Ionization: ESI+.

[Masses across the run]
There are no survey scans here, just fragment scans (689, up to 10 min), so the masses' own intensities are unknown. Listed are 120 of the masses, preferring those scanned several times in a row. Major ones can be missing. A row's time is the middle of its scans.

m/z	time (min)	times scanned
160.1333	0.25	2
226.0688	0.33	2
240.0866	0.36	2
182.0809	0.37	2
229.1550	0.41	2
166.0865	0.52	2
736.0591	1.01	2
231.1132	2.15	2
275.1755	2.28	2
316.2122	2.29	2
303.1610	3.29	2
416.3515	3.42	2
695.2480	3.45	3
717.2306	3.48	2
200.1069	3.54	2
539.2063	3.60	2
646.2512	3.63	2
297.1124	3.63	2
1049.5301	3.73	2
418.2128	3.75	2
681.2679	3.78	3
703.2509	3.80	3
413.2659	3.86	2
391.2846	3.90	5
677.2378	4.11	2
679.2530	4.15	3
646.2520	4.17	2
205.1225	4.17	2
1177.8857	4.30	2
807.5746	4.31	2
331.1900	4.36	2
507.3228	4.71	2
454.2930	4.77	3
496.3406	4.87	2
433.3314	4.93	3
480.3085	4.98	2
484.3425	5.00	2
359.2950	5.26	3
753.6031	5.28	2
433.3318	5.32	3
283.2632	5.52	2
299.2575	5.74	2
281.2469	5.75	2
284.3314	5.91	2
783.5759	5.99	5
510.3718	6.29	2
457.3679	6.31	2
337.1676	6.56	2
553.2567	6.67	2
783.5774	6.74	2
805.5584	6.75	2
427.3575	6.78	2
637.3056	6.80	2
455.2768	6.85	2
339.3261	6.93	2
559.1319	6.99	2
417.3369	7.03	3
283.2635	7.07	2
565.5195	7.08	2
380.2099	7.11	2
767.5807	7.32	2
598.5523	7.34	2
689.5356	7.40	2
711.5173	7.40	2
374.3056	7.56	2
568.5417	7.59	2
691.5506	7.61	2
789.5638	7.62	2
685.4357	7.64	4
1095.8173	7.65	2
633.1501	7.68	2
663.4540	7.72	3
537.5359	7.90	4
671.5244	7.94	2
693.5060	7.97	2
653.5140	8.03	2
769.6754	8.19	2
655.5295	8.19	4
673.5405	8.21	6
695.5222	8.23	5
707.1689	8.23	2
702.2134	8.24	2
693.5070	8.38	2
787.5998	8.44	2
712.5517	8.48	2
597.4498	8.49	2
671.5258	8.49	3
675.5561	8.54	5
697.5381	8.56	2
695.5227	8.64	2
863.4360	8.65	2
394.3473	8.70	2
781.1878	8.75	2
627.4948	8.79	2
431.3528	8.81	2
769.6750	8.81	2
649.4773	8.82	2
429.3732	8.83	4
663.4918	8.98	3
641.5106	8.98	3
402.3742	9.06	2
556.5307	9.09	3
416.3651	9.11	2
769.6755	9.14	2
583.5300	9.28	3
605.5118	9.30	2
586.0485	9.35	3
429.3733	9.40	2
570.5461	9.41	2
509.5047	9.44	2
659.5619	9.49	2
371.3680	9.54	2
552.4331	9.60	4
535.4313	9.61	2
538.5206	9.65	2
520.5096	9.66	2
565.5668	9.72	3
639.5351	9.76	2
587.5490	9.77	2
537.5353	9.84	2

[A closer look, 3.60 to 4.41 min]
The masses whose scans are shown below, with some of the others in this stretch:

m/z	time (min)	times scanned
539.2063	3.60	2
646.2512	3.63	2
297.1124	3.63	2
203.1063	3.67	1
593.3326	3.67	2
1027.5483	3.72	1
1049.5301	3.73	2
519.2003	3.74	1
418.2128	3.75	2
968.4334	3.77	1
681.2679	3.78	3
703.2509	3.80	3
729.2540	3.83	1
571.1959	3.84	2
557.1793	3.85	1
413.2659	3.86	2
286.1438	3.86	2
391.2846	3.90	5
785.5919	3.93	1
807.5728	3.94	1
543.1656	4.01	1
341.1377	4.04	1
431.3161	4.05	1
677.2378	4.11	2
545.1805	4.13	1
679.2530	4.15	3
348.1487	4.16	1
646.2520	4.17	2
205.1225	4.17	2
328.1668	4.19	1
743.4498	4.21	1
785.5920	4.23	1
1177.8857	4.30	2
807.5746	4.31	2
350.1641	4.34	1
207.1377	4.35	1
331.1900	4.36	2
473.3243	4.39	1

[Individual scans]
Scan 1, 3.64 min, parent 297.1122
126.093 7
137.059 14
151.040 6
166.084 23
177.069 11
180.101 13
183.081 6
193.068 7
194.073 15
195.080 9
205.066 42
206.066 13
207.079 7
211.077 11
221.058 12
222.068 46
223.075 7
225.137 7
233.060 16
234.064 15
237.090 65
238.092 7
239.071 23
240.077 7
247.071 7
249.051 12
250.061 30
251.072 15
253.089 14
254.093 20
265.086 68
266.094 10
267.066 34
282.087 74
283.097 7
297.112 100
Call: Losses from the precursor: CH4O to 265.086, C2H4O2 to 237.090. Peaks explained: 267.066 C16H11O4+, 265.086 C17H13O3+, 239.071 C15H11O3+, 237.090 C16H13O2+, 233.060 C16H9O2+, 205.066 C15H9O+. Ion C18H17O4+, likely [M+H]+ of C18H16O4; structure open. (p = 0.76).
Possible structures for C18H16O4 [M+H]+ (probability): 5-(4-hydroxy-3-methoxyphenyl)-3-methoxynaphthalen-2-ol, COc1cc(-c2cccc3cc(O)c(OC)cc23)ccc1O (0.37); Dehydroxymethylailanthoidol, C=Cc1cc(OC)c2oc(-c3ccc(O)c(OC)c3)cc2c1 (0.11); 8-(4-hydroxy-3-methoxyphenyl)-3-methoxynaphthalen-2-ol, COc1cc(-c2cccc3cc(OC)c(O)cc23)ccc1O (0.09); COc1ccc(C=Cc2cc(OC)c3ccoc3c2)cc1O (0.05); COc1ccc(C=Cc2cc(OC)c3occc3c2)cc1O (0.05); none of these (0.33)

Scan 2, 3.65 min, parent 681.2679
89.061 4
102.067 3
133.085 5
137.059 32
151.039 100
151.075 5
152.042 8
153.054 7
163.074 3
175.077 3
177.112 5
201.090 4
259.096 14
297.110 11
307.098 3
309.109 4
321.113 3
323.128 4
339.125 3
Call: Tentatively Ramonanin B, (rel)-, C=C1C(c2ccc(O)c(OC)c2)OC(c2ccc(O)c(OC)c2)C12CCC1=C(C2)C(c2ccc(O)c(OC)c2)OC1c1ccc(O)c(OC)c1 (C40H40O10, [M+H]+). (p = 0.66).
Possible structures for C40H40O10 [M+H]+ (probability): Ramonanin B, (rel)-, C=C1C(c2ccc(O)c(OC)c2)OC(c2ccc(O)c(OC)c2)C12CCC1=C(C2)C(c2ccc(O)c(OC)c2)OC1c1ccc(O)c(OC)c1 (0.66); none of these (0.34)

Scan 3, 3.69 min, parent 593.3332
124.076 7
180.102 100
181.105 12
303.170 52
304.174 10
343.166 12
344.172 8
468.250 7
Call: Ion C33H45N4O6+, likely [M+H]+ of C33H44N4O6; structure open. (p = 0.98). Likely class: Tetrapyrroles and derivatives.
Possible structures for C33H44N4O6 [M+H]+ (probability): Urobilinogen, CCC1=C(C)C(Cc2[nH]c(Cc3[nH]c(CC4NC(=O)C(C)=C4CC)c(C)c3CCC(=O)O)c(CCC(=O)O)c2C)NC1=O (0.47); CCC1=C(C)C(Cc2[nH]c(Cc3[nH]c(CC4NC(=O)C(CC)=C4C)c(C)c3CCC(=O)O)c(CCC(=O)O)c2C)NC1=O (0.14); none of these (0.39)

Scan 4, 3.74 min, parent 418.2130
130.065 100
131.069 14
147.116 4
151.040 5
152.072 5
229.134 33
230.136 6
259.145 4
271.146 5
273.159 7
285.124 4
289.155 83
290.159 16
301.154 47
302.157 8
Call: Fragment formulas: 289.155 C16H21N2O3+, 130.065 C9H8N+. Ion C25H28N3O3+, likely [M+H]+ of C25H27N3O3; structure open. (p = 0.87)

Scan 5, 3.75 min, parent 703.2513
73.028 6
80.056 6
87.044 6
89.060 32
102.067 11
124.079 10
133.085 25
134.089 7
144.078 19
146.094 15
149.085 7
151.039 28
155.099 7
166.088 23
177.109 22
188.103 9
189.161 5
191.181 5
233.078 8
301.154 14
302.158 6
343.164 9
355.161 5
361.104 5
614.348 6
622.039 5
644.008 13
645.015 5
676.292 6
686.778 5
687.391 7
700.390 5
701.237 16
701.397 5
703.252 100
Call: Elutes with scan 2, and together they fit one molecule, C40H40O10, as [M+H]+ there and [M+Na]+ here. The ion is then C40H40NaO10+.

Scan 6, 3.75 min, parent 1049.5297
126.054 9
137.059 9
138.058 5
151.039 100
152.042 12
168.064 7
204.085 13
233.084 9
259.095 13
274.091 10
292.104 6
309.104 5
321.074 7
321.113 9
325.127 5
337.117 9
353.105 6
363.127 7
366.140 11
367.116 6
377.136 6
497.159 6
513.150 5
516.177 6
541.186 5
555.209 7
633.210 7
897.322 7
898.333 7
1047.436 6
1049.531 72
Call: Ion C52H82NaO20+, likely [M+Na]+ of C52H82O20; structure open. This ion alone may not settle the call. (p = 0.89)

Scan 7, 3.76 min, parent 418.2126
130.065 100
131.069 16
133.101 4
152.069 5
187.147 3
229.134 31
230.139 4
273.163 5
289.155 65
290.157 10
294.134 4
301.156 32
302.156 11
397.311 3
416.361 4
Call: Assigned ions: 301.156 C17H21N2O3+, 289.155 C16H21N2O3+, 130.065 C9H8N+. Ion C25H28N3O3+, likely [M+H]+ of C25H27N3O3; structure open. (p = 0.87)

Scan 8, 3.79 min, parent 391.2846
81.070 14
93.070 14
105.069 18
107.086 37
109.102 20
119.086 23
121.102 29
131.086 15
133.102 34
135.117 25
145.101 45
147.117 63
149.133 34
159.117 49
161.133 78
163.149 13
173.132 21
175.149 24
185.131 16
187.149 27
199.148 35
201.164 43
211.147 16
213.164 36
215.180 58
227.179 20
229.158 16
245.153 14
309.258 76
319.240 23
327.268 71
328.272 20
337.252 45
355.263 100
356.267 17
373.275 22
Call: Fragment formulas: 355.263 C24H35O2+, 327.268 C23H35O+, 309.258 C23H33+, 215.180 C16H23+, 161.133 C12H17+, 147.117 C11H15+. C24H38O4, seen as [M+H]+. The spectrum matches 12-Ketolithocholic acid, CC(CCC(=O)O)C1CCC2C3CCC4CC(O)CCC4(C)C3CC(=O)C12C (MSI level 2). Compound class: Lipids and lipid-like molecules / Steroids and steroid derivatives.

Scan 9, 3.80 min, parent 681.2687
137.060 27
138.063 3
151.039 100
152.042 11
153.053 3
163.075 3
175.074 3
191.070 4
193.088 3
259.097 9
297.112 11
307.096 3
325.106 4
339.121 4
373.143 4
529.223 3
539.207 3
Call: Tentatively Ramonanin B, (rel)-, C=C1C(c2ccc(O)c(OC)c2)OC(c2ccc(O)c(OC)c2)C12CCC1=C(C2)C(c2ccc(O)c(OC)c2)OC1c1ccc(O)c(OC)c1 (C40H40O10, [M+H]+). (p = 0.69).
Possible structures for C40H40O10 [M+H]+ (probability): Ramonanin B, (rel)-, C=C1C(c2ccc(O)c(OC)c2)OC(c2ccc(O)c(OC)c2)C12CCC1=C(C2)C(c2ccc(O)c(OC)c2)OC1c1ccc(O)c(OC)c1 (0.69); none of these (0.31)

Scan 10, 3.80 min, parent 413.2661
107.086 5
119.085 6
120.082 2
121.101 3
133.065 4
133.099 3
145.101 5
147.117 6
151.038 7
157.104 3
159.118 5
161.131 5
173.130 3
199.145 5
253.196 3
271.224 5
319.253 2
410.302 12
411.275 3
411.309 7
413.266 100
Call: Elutes with scan 8, and together they fit one molecule, C24H38O4, as [M+H]+ there and [M+Na]+ here. Going by this scan only: Fragments with one fitting formula: 147.117 C11H15+, 145.101 C11H13+, 121.101 C9H13+, 107.086 C8H11+.

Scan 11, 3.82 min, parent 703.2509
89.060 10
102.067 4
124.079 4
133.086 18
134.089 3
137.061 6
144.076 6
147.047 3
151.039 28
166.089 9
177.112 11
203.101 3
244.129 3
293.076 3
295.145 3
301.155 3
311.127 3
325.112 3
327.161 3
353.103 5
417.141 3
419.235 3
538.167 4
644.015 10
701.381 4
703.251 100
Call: Comes out with scan 2, and the two masses fit one molecule, C40H40O10, as [M+H]+ there and [M+Na]+ here. So this ion is probably C40H40NaO10+.
Possible structures for C40H40O10 [M+Na]+ (probability): Ramonanin B, (rel)-, C=C1C(c2ccc(O)c(OC)c2)OC(c2ccc(O)c(OC)c2)C12CCC1=C(C2)C(c2ccc(O)c(OC)c2)OC1c1ccc(O)c(OC)c1 (0.27); C=C1C(c2ccc(O)c(OC)c2)OC(c2ccc(O)c(OC)c2)C12CCC1=C(C2)C(c2ccc(O)c(CO)c2)OC1c1ccc(O)c(CO)c1 (0.03); none of these (0.70)

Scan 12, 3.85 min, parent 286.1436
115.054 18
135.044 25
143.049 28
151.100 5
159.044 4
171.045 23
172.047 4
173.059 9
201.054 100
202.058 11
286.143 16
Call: Level 2: Piperine | C17H19NO3 | [M+H]+ | O=C(C=CC=Cc1ccc2c(c1)OCO2)N1CCCCC1. (Alkaloids and derivatives)

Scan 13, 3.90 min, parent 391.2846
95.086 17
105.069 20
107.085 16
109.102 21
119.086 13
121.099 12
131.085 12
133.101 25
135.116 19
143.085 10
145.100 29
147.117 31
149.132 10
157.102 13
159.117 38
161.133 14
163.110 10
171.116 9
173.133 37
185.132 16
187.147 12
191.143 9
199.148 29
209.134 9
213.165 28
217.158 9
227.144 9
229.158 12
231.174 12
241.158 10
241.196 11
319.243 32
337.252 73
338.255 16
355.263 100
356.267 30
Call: Assigned product ions: 355.263 C24H35O2+, 337.252 C24H33O+, 319.243 C24H31+, 173.133 C13H17+, 159.117 C12H15+, 147.117 C11H15+. Ion formula C24H39O4+; adduct and structure open. (p = 1.00) Likely class: Steroids and steroid derivatives.

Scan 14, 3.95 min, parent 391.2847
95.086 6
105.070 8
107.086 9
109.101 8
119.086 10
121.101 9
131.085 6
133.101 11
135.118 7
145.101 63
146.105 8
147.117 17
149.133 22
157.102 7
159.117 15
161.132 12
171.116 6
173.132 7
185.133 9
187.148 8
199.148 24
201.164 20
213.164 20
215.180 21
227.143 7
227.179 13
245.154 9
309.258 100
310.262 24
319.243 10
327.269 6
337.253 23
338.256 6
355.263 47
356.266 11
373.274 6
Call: [M+H]+ of 12-Ketolithocholic acid (C24H38O4); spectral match. CC(CCC(=O)O)C1CCC2C3CCC4CC(O)CCC4(C)C3CC(=O)C12C. Class: Lipids and lipid-like molecules / Steroids and steroid derivatives.

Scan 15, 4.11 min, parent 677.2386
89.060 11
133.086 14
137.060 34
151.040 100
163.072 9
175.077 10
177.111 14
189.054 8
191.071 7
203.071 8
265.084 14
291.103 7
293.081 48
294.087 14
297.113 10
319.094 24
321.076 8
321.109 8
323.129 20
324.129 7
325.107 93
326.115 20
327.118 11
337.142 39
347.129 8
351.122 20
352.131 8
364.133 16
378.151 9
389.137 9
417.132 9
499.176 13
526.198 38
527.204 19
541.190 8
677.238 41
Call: Fragments with one fitting formula: 137.060 C8H9O2+, 133.086 C6H13O3+, 89.060 C4H9O2+.

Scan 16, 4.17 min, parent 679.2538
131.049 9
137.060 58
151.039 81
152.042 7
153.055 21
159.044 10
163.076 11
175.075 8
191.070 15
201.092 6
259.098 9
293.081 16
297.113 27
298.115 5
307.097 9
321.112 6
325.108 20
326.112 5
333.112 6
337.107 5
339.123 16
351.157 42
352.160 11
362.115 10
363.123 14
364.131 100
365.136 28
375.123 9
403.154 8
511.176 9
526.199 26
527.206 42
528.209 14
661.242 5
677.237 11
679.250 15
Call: Fragments with one fitting formula: 153.055 C8H9O3+. Tentative formulas, best first: C26H44N2NaO17+, score 0.11; C28H43N2O17+, score 0.11.

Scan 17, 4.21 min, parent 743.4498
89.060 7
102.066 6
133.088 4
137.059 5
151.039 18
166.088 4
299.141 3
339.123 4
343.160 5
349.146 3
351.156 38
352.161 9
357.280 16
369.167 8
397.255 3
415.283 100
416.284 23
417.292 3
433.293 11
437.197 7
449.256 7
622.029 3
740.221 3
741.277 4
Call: Fragments with one fitting formula: 102.066 C3H8N3O+, 89.060 C4H9O2+.

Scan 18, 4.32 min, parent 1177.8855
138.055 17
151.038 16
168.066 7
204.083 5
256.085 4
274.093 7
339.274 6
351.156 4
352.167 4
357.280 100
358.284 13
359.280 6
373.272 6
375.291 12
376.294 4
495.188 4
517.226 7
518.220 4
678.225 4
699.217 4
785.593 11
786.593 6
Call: Fragments with one fitting formula: 168.066 C8H10NO3+, 138.055 C7H8NO2+.

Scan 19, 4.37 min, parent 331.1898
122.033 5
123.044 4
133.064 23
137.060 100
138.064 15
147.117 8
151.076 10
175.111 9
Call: Likely dihydroguaiaretic acid, COc1cc(CC(C)C(C)Cc2ccc(O)c(OC)c2)ccc1O (C20H26O4, [M+H]+). (p = 0.72). Likely class: Dibenzylbutane lignans.
Possible structures for C20H26O4 [M+H]+ (probability): dihydroguaiaretic acid, COc1cc(CC(C)C(C)Cc2ccc(O)c(OC)c2)ccc1O (0.72); none of these (0.28)

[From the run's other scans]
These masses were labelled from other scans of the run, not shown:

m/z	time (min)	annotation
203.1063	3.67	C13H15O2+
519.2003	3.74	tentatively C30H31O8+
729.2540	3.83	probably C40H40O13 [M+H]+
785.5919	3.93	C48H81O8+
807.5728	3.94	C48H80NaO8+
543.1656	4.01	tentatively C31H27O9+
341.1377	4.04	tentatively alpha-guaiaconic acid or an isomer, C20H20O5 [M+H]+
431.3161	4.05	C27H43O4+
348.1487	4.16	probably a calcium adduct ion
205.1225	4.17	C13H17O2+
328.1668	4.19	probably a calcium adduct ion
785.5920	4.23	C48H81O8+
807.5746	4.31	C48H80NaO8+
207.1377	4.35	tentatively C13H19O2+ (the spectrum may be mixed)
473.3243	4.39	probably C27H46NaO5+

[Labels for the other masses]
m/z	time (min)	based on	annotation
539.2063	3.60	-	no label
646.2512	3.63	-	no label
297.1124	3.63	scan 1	probably C18H16O4 [M+H]+
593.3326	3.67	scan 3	probably C33H44N4O6 [M+H]+
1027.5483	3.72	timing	probably [M+H]+ of the molecule that gives 1049.5301 (C52H82O20)
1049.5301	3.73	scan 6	probably C52H82O20 [M+Na]+
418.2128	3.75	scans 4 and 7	probably C25H27N3O3 [M+H]+
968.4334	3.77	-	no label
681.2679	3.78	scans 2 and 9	tentatively Ramonanin B, (rel)-, C40H40O10 [M+H]+
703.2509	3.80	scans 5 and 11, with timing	probably [M+Na]+ of the molecule that gives 681.2679 (tentatively Ramonanin B, (rel)-)
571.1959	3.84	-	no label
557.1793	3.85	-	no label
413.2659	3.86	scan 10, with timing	probably [M+Na]+ of the molecule that gives 391.2846 (putatively 12-Ketolithocholic acid)
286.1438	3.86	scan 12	putatively Piperine, C17H19NO3 [M+H]+
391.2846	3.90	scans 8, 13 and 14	putatively 12-Ketolithocholic acid, C24H38O4 [M+H]+
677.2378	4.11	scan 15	no label
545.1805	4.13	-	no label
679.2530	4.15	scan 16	no label
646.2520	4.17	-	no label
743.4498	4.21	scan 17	no label
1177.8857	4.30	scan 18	no label
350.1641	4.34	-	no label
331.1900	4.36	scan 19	likely dihydroguaiaretic acid, C20H26O4 [M+H]+

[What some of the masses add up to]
- At 3.73 min, 2 masses probably come from one molecule, C52H82O20: 1049.5301 [M+Na]+ and 1027.5483 [M+H]+.
- At 3.78 min, 2 masses probably come from one molecule, tentatively Ramonanin B, (rel)- (C40H40O10): 681.2679 [M+H]+ and 703.2509 [M+Na]+.
- At 3.90 min, 2 masses probably come from one molecule, putatively 12-Ketolithocholic acid (C24H38O4): 391.2846 [M+H]+ and 413.2659 [M+Na]+.